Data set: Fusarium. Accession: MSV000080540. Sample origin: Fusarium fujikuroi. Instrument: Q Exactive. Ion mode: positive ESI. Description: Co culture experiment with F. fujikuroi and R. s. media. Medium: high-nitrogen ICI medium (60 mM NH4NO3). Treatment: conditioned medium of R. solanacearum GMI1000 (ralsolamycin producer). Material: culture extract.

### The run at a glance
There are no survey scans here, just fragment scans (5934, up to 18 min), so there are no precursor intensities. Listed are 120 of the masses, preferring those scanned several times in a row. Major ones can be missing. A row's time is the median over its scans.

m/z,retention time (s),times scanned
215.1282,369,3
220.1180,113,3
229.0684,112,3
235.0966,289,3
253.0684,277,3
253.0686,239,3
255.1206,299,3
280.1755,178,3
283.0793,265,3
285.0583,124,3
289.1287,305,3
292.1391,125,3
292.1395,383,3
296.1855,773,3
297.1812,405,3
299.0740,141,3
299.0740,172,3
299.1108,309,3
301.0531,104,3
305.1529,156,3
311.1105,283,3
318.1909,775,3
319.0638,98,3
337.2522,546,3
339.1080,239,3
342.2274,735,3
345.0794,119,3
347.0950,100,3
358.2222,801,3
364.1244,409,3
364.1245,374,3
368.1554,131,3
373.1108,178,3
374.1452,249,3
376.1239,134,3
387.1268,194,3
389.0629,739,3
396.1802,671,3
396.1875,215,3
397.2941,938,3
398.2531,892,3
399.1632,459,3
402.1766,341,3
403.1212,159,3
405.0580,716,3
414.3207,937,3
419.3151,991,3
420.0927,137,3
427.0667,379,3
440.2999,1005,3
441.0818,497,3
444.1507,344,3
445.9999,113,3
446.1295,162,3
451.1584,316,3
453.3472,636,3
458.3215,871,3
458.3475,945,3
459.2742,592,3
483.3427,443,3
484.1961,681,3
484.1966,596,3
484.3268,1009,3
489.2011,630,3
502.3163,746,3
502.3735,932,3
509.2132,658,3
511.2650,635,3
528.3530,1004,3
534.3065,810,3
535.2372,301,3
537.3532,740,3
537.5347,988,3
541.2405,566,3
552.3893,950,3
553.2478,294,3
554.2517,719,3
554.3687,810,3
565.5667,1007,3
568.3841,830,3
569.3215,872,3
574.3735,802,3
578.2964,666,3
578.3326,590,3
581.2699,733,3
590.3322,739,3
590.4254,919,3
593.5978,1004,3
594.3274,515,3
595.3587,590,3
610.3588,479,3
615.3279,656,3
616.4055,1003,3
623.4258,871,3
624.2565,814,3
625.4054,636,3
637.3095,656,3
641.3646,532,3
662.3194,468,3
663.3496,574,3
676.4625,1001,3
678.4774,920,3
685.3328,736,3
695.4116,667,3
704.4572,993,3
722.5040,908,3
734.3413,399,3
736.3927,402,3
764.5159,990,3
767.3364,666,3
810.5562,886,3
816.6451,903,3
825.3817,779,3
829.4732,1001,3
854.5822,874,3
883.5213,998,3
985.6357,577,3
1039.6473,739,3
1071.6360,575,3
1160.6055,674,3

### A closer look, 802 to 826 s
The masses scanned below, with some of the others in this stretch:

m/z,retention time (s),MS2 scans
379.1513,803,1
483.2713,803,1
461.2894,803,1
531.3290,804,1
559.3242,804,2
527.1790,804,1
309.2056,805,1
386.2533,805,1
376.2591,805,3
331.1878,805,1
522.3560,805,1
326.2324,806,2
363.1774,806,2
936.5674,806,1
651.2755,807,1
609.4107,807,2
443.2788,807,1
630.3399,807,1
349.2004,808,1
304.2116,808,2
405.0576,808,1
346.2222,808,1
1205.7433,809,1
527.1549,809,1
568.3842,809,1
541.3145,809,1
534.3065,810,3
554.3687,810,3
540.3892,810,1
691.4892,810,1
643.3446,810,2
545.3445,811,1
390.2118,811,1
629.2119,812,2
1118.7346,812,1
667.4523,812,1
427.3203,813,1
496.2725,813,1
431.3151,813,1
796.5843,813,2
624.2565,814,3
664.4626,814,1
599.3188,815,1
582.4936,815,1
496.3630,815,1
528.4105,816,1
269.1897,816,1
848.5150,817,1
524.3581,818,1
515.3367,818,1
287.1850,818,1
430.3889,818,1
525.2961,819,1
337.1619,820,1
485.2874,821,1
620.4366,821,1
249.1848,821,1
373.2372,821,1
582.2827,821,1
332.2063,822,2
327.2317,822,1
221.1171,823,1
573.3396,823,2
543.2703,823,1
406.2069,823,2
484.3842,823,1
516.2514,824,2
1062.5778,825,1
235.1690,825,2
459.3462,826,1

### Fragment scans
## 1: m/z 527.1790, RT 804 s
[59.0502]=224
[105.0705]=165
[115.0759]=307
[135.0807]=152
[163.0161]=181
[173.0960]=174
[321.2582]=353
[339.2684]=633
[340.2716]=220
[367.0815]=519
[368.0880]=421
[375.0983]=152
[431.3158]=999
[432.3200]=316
By mass alone: 135.0807 C9H11O+, 115.0759 C6H11O2+, 105.0705 C8H9+. No confident formula. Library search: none.

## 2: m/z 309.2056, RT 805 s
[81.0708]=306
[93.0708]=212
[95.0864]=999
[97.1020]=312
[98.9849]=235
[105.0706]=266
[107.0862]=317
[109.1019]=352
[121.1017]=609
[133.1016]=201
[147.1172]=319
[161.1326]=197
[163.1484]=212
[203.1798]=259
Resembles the [M+H-H2O]+ spectrum of FA 18:3;O (m/z 277.2162); the precursor differs by +O2. Ion formula C18H29O4+. The link is tentative.
Peak formulas, by exact mass:
- 163.1484 C12H19+ (loss of C6H10O4)
- 161.1326 C12H17+ (loss of C6H12O4)
- 147.1172 C11H15+ (loss of C7H14O4)
- 133.1016 C10H13+ (loss of C8H16O4)
- 121.1017 C9H13+ (loss of C9H16O4)
- 109.1019 C8H13+
- 107.0862 C8H11+
- 105.0706 C8H9+
- 97.1020 C7H13+
- 95.0864 C7H11+
- 93.0708 C7H9+
- 81.0708 C6H9+

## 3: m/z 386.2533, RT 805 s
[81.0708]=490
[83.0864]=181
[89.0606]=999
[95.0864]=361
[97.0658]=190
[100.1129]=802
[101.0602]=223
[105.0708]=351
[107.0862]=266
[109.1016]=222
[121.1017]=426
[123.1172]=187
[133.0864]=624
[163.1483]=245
Ion formula C20H36NO6+; adduct and structure open.
Peak formulas, by exact mass:
- 163.1483 C12H19+
- 133.0864 C6H13O3+
- 123.1172 C9H15+
- 121.1017 C9H13+
- 109.1016 C8H13+
- 107.0862 C8H11+
- 105.0708 C8H9+
- 101.0602 C5H9O2+
- 97.0658 C6H9O+
- 95.0864 C7H11+
- 89.0606 C4H9O2+
- 83.0864 C6H11+
- 81.0708 C6H9+

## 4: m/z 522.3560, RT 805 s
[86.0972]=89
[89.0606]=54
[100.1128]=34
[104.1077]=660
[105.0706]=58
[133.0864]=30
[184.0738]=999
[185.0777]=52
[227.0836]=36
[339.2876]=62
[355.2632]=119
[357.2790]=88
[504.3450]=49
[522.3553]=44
Level 3: LPC 18:1 | C26H52NO7P | [M+H]+. The chain is known only by its carbons and double bonds.
Peak formulas, by exact mass:
- 522.3553 precursor
- 504.3450 C26H51NO6P+ (loss of H2O)
- 357.2790 C24H37O2+
- 184.0738 C5H15NO4P+
- 105.0706 C8H9+
- 104.1077 C5H14NO+
- 86.0972 C5H12N+

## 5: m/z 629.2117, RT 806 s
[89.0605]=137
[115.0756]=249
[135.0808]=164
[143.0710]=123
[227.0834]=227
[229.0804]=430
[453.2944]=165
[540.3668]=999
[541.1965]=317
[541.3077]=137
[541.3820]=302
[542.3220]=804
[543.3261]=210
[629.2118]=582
By mass alone: 135.0808 C9H11O+, 115.0756 C6H11O2+, 89.0605 C4H9O2+. No confident formula. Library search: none.

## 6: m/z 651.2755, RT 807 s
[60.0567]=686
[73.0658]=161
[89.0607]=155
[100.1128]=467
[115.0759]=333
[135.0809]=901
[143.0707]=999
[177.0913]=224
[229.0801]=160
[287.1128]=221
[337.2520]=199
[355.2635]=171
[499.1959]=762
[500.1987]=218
By mass alone: 135.0809 C9H11O+, 115.0759 C6H11O2+, 100.1128 C6H14N+, 89.0607 C4H9O2+. No confident formula. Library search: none.

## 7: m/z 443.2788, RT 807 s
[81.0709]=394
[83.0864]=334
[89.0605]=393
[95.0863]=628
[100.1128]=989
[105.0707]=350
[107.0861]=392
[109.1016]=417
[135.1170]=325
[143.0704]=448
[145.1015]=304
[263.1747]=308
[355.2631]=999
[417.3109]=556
Ion formula probably C27H39O5+.
Peak formulas, by exact mass:
- 355.2631 C24H35O2+ (loss of C3H4O3)
- 145.1015 C11H13+
- 135.1170 C10H15+
- 109.1016 C8H13+
- 107.0861 C8H11+
- 105.0707 C8H9+
- 95.0863 C7H11+
- 83.0864 C6H11+
- 81.0709 C6H9+
Possible structures for C27H42O7 [M+H-2H2O]+ (probability):
- CC(=O)C(=O)OC1CCC2(C)C(C1)CC(O)C1C2CC(O)C2(C)C(C(C)CCC(=O)O)CCC12, p=0.21
- COC(=O)CCC(C)C1CCC2C3C(OC=O)CC4CC(O)CCC4(C)C3CC(OC=O)C12C, p=0.04
- other, p=0.75

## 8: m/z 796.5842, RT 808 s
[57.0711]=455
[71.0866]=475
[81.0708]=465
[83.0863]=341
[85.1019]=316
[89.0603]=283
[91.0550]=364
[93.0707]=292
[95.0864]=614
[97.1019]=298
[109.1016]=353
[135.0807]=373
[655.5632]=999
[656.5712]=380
Ion formula C45H83NO8P+; adduct and structure open. Class: Glycerophospholipids.
Peak formulas, by exact mass:
- 135.0807 C9H11O+
- 109.1016 C8H13+
- 97.1019 C7H13+
- 95.0864 C7H11+
- 93.0707 C7H9+
- 91.0550 C7H7+
- 85.1019 C6H13+
- 83.0863 C6H11+
- 81.0708 C6H9+
- 71.0866 C5H11+
- 57.0711 C4H9+

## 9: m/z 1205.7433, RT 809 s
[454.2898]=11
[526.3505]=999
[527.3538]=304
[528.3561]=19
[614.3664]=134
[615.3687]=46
Ion formula probably C66H106N2NaO16+. Another ion of the same compound would help confirm this. Much of the strong signal is not assigned to this ion.

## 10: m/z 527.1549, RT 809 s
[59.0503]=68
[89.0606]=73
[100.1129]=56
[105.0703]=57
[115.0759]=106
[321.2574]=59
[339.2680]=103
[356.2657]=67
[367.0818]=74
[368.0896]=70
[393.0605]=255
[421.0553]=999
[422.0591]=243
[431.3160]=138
By mass alone: 115.0759 C6H11O2+, 105.0703 C8H9+, 100.1129 C6H14N+, 89.0606 C4H9O2+. No confident formula. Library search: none.

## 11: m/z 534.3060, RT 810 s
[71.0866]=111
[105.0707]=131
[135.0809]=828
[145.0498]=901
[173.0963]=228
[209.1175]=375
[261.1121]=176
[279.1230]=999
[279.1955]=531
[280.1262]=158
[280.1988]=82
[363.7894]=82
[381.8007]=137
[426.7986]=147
By mass alone: 135.0809 C9H11O+, 105.0707 C8H9+. No confident formula. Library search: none.

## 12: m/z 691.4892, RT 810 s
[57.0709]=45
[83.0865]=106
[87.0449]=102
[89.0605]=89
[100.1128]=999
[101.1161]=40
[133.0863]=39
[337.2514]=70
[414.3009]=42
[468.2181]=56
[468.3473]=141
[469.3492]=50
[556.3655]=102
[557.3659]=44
By mass alone: 100.1128 C6H14N+, 89.0605 C4H9O2+, 87.0449 C4H7O2+, 83.0865 C6H11+. No confident formula. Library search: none.

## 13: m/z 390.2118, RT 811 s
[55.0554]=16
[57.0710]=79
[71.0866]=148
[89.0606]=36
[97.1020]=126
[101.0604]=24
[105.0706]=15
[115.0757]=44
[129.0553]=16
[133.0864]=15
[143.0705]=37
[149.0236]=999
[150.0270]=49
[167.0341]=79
Likely formula C18H28O8 ([M+NH4]+, ion C18H32NO8+).
Peak formulas, by exact mass:
- 167.0341 C8H7O4+
- 149.0236 C8H5O3+
- 115.0757 C6H11O2+
- 97.1020 C7H13+
- 71.0866 C5H11+
- 57.0710 C4H9+

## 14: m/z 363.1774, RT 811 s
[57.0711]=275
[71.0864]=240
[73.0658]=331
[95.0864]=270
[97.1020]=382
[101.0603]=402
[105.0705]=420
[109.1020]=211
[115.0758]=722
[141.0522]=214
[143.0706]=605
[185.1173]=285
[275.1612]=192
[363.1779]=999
Likely formula C18H28O6 ([M+Na]+, ion C18H28NaO6+).
Peak formulas, by exact mass:
- 363.1779 precursor
- 185.1173 C10H17O3+ (loss of C8H11NaO3)
- 141.0522 C5H10NaO3+
- 115.0758 C6H11O2+
- 109.1020 C8H13+
- 105.0705 C8H9+
- 101.0603 C5H9O2+
- 97.1020 C7H13+
- 95.0864 C7H11+
- 73.0658 C4H9O+
- 71.0864 C5H11+

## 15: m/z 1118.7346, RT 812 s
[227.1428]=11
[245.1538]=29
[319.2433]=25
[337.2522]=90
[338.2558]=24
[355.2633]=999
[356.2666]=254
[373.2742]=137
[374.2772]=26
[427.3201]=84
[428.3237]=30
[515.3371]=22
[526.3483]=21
Likely formula C31H50O8 ([2M+NH4]+, ion C62H104NO16+). Another ion of the same compound would help confirm this.
Peak formulas, by exact mass:
- 373.2742 C24H37O3+
- 355.2633 C24H35O2+
- 337.2522 C24H33O+

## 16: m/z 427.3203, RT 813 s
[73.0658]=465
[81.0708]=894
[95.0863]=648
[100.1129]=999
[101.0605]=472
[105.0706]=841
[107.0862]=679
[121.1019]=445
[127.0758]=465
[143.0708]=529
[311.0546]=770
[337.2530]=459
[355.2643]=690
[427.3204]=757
By mass alone: 127.0758 C7H11O2+, 121.1019 C9H13+, 107.0862 C8H11+, 105.0706 C8H9+, 101.0605 C5H9O2+, 100.1129 C6H14N+, 95.0863 C7H11+, 81.0708 C6H9+. No confident formula. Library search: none.

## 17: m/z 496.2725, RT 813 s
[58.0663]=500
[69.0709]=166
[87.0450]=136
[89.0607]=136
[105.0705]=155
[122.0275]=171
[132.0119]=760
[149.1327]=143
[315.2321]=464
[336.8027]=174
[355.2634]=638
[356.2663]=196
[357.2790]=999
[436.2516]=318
Ion formula probably C26H42NO6S+.
Peak formulas, by exact mass:
- 436.2516 C24H38NO4S+ (loss of C2H4O2)
- 357.2790 C24H37O2+ (loss of C2H5NO4S)
- 355.2634 C24H35O2+ (loss of C2H7NO4S)
- 315.2321 C21H31O2+ (loss of C5H11NO4S)
- 149.1327 C11H17+
- 132.0119 C4H6NO2S+
- 122.0275 C3H8NO2S+
- 105.0705 C8H9+
- 87.0450 C4H7O2+
- 69.0709 C5H9+
- 58.0663 C3H8N+

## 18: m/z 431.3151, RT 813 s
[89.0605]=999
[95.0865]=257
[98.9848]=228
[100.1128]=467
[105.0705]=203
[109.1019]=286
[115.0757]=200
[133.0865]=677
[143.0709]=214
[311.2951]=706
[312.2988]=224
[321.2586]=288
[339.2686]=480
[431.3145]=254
Ion formula probably C27H43O4+.
Peak formulas, by exact mass:
- 431.3145 precursor
- 339.2686 C24H35O+ (loss of C3H8O3)
- 321.2586 C24H33+
- 311.2951 C20H39O2+ (loss of C7H4O2)
- 115.0757 C6H11O2+
- 109.1019 C8H13+
- 105.0705 C8H9+
- 95.0865 C7H11+

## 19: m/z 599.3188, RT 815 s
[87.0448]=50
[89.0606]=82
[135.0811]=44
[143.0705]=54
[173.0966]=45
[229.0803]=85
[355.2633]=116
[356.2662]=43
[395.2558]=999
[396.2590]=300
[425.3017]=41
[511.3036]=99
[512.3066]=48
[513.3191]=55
By mass alone: 89.0606 C4H9O2+, 87.0448 C4H7O2+. No confident formula. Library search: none.

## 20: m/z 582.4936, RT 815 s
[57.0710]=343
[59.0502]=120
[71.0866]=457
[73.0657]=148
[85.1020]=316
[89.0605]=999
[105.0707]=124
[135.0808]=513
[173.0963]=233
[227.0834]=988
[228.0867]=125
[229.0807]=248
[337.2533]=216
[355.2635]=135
[M+NH4]+ of C31H64O8; a weak lead is CCCCCCCCCCCCCCCCCOCCOCCOCCOCCOCCOCCOCCO or something close to it. Class: Organooxygen compounds.
Peak formulas, by exact mass:
- 173.0963 C12H13O+
- 135.0808 C9H11O+
- 105.0707 C8H9+
- 85.1020 C6H13+
- 73.0657 C4H9O+
- 71.0866 C5H11+
- 59.0502 C3H7O+
- 57.0710 C4H9+
Possible structures for C31H64O8 [M+NH4]+ (probability):
- CCCCCCCCCCCCCCCCCOCCOCCOCCOCCOCCOCCOCCO, p=0.24
- CCCCCCCCCCCCCCCOCC(C)OCC(C)OCCOCCOCCOCCOCCO, p=0.04
- CCCCCCCCCCCCCCOCC(C)OCC(C)OCC(C)OCCOCCOCCOCCO, p=0.04
- other, p=0.68

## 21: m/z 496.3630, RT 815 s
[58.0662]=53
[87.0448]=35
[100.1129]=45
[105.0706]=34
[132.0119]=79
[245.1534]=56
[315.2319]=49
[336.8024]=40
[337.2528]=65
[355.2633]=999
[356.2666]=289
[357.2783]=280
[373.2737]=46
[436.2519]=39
Likely formula C28H46O6 ([M+NH4]+, ion C28H50NO6+). Much of the strong signal is not assigned to this ion.

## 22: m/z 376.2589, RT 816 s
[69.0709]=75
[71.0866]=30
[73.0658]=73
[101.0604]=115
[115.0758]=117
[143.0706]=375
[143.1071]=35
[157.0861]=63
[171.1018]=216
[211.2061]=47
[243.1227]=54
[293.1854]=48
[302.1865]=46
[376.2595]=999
Likely formula C21H33N3O3 ([M+H]+, ion C21H34N3O3+).
Peak formulas, by exact mass:
- 376.2595 precursor
- 302.1865 C17H24N3O2+ (loss of C4H10O)
- 211.2061 C14H27O+ (loss of C7H7N3O2)
- 171.1018 C9H15O3+
- 157.0861 C8H13O3+
- 143.1071 C8H15O2+
- 115.0758 C6H11O2+
- 101.0604 C5H9O2+
- 73.0658 C4H9O+
- 71.0866 C5H11+
- 69.0709 C5H9+
Possible structures for C21H33N3O3 [M+H]+ (probability):
- CC(C)(C)C(=O)Nc1cc(NC(=O)C(C)(C)C)cc(NC(=O)C(C)(C)C)c1, p=0.22
- other, p=0.78

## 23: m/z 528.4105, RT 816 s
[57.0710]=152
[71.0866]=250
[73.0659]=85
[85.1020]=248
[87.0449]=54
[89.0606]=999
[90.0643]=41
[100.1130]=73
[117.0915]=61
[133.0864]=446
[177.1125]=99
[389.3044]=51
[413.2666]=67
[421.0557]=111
[M+NH4]+ of C26H54O9; a weak lead is CCCCCCCCCCOCCOCCOCCOCCOCCOCCOCCOCCO or something close to it. Class: Organooxygen compounds.
Peak formulas, by exact mass:
- 177.1125 C8H17O4+
- 133.0864 C6H13O3+
- 117.0915 C6H13O2+
- 89.0606 C4H9O2+
- 87.0449 C4H7O2+
- 85.1020 C6H13+
- 73.0659 C4H9O+
- 71.0866 C5H11+
- 57.0710 C4H9+

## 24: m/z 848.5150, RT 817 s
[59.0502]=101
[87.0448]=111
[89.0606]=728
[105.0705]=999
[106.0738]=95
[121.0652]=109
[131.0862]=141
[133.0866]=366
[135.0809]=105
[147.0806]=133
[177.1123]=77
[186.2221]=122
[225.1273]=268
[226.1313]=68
Likely formula C46H70O13 ([M+NH4]+, ion C46H74NO13+).
Peak formulas, by exact mass:
- 225.1273 C16H17O+
- 186.2221 C12H28N+
- 147.0806 C10H11O+
- 135.0809 C9H11O+
- 131.0862 C10H11+
- 121.0652 C8H9O+
- 105.0705 C8H9+
- 87.0448 C4H7O2+
- 59.0502 C3H7O+
Possible structures for C46H70O13 [M+NH4]+ (probability):
- CC(OCCOCCOCCOCCOCCOCCOCCOCCOCCOCCOCCOCCOc1ccc(C(C)c2ccccc2)cc1)c1ccccc1 (in silico), p=0.11
- other, p=0.89

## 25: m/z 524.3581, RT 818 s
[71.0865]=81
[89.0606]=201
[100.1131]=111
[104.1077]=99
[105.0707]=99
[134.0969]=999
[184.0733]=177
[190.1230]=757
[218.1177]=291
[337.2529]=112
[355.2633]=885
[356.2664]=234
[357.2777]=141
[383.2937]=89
By mass alone: 134.0969 C9H12N+, 105.0707 C8H9+, 104.1077 C5H14NO+, 100.1131 C6H14N+, 89.0606 C4H9O2+. No confident formula. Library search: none.

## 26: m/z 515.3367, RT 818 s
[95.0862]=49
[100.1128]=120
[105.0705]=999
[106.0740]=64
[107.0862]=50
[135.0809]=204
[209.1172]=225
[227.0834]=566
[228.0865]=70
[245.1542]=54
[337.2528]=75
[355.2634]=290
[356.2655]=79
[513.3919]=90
By mass alone: 135.0809 C9H11O+, 105.0705 C8H9+, 100.1128 C6H14N+. No confident formula. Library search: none.

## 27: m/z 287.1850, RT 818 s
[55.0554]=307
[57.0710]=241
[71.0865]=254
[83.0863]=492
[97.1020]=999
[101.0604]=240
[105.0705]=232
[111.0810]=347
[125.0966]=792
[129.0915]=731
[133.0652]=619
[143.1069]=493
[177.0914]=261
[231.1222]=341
Likely formula C15H26O5 ([M+H]+, ion C15H27O5+).
Peak formulas, by exact mass:
- 143.1069 C8H15O2+ (loss of C7H12O3)
- 133.0652 C9H9O+
- 129.0915 C7H13O2+ (loss of C8H14O3)
- 125.0966 C8H13O+ (loss of C7H14O4)
- 111.0810 C7H11O+ (loss of C8H16O4)
- 105.0705 C8H9+
- 101.0604 C5H9O2+ (loss of C10H18O3)
- 97.1020 C7H13+ (loss of C8H14O5)
- 83.0863 C6H11+
- 71.0865 C5H11+
- 57.0710 C4H9+
- 55.0554 C4H7+

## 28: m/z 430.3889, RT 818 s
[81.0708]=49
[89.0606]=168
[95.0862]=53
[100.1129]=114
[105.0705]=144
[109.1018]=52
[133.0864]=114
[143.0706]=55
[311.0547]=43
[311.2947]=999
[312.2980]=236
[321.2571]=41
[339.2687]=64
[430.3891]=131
By mass alone: 133.0864 C6H13O3+, 109.1018 C8H13+, 105.0705 C8H9+, 100.1129 C6H14N+, 95.0862 C7H11+, 89.0606 C4H9O2+. No confident formula. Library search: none.

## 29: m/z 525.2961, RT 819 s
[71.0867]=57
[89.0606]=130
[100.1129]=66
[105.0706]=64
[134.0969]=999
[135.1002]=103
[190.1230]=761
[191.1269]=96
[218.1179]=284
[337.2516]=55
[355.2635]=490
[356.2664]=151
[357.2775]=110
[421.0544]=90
By mass alone: 134.0969 C9H12N+, 105.0706 C8H9+, 100.1129 C6H14N+, 89.0606 C4H9O2+. No confident formula. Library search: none.

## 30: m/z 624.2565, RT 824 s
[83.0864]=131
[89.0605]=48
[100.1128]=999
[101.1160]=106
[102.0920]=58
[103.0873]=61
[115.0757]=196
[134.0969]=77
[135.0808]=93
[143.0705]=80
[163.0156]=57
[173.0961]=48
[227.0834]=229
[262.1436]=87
By mass alone: 135.0808 C9H11O+, 134.0969 C9H12N+, 115.0757 C6H11O2+, 103.0873 C4H11N2O+, 102.0920 C5H12NO+, 100.1128 C6H14N+, 83.0864 C6H11+. No confident formula. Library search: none.

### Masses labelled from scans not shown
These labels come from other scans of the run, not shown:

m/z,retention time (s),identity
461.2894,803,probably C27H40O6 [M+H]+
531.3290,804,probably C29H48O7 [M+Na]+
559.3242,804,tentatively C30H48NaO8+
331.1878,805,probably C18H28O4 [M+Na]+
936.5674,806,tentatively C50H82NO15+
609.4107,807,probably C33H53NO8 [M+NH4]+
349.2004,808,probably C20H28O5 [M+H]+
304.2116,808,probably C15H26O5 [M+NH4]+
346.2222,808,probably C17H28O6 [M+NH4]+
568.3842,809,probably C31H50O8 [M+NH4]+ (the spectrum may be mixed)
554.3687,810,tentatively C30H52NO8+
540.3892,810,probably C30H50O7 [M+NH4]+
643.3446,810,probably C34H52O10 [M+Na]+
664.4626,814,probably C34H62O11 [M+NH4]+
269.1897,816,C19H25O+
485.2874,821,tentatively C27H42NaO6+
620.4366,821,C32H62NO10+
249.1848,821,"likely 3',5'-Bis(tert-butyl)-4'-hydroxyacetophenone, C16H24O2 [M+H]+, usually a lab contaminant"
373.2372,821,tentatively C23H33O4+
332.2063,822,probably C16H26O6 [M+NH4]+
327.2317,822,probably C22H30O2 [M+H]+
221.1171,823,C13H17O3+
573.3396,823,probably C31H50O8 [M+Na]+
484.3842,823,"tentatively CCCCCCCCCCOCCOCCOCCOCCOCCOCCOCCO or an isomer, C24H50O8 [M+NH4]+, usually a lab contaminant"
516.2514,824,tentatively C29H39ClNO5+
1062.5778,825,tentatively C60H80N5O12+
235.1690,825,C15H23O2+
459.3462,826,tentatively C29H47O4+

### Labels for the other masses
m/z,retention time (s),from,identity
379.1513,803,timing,probably [M+K]+ of the molecule that gives 363.1774 (C18H28O6)
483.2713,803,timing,probably [M+Na]+ of the molecule that gives 461.2894 (C27H40O6)
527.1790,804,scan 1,unknown
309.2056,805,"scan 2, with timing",probably [M+H]+ of the molecule that gives 331.1878 (C18H28O4)
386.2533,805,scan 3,C20H36NO6+
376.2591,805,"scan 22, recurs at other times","probably C21H33N3O3 [M+H]+ (perhaps background, or a peak's tail)"
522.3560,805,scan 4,"LPC 18:1, C26H52NO7P [M+H]+"
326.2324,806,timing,probably [M+NH4]+ of the molecule that gives 331.1878 (C18H28O4)
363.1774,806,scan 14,probably C18H28O6 [M+Na]+
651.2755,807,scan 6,unknown
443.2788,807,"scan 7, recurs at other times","tentatively C27H39O5+ (perhaps background, or a peak's tail)"
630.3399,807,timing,probably [M+K]+ of the molecule that gives 609.4107 (C33H53NO8)
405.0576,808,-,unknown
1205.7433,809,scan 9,tentatively C66H106N2NaO16+ (the spectrum may be mixed)
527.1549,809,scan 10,unknown
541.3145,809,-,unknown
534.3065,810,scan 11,unknown
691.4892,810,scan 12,unknown
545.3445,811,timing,probably [M+Na]+ of the molecule that gives 540.3892 (C30H50O7)
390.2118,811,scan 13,probably C18H28O8 [M+NH4]+
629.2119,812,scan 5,unknown
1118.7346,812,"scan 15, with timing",probably [2M+NH4]+ of the molecule that gives 568.3842 (C31H50O8)
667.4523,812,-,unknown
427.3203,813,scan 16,unknown
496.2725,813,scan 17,tentatively C26H42NO6S+
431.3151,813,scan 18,tentatively C27H43O4+
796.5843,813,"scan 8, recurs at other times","C45H83NO8P+ (perhaps background, or a peak's tail)"
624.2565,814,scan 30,unknown
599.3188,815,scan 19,unknown
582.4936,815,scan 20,"tentatively CCCCCCCCCCCCCCCCCOCCOCCOCCOCCOCCOCCOCCO or an isomer, C31H64O8 [M+NH4]+, usually a lab contaminant"
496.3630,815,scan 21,probably C28H46O6 [M+NH4]+ (the spectrum may be mixed)
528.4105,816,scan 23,"tentatively CCCCCCCCCCOCCOCCOCCOCCOCCOCCOCCOCCO or an isomer, C26H54O9 [M+NH4]+, usually a lab contaminant"
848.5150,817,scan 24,probably C46H70O13 [M+NH4]+
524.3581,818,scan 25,unknown
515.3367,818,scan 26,unknown
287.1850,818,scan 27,probably C15H26O5 [M+H]+
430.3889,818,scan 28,unknown
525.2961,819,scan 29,unknown
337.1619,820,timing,probably [M+Na]+ of the molecule that gives 332.2063 (C16H26O6)
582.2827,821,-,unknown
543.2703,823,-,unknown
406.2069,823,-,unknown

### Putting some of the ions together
- At 803 s, 2 masses probably come from one molecule, C27H40O6: 461.2894 [M+H]+ and 483.2713 [M+Na]+.
- At 805 s, 3 masses probably come from one molecule, C18H28O4: 331.1878 [M+Na]+, 309.2056 [M+H]+ and 326.2324 [M+NH4]+.
- At 806 s, 2 masses probably come from one molecule, C18H28O6: 363.1774 [M+Na]+ and 379.1513 [M+K]+.
- At 807 s, 2 masses probably come from one molecule, C33H53NO8: 609.4107 [M+NH4]+ and 630.3399 [M+K]+.
- At 809 s, 2 masses probably come from one molecule, C31H50O8: 568.3842 [M+NH4]+ and 1118.7346 [2M+NH4]+.
- At 810 s, 2 masses probably come from one molecule, C30H50O7: 540.3892 [M+NH4]+ and 545.3445 [M+Na]+.
- At 822 s, 2 masses probably come from one molecule, C16H26O6: 332.2063 [M+NH4]+ and 337.1619 [M+Na]+.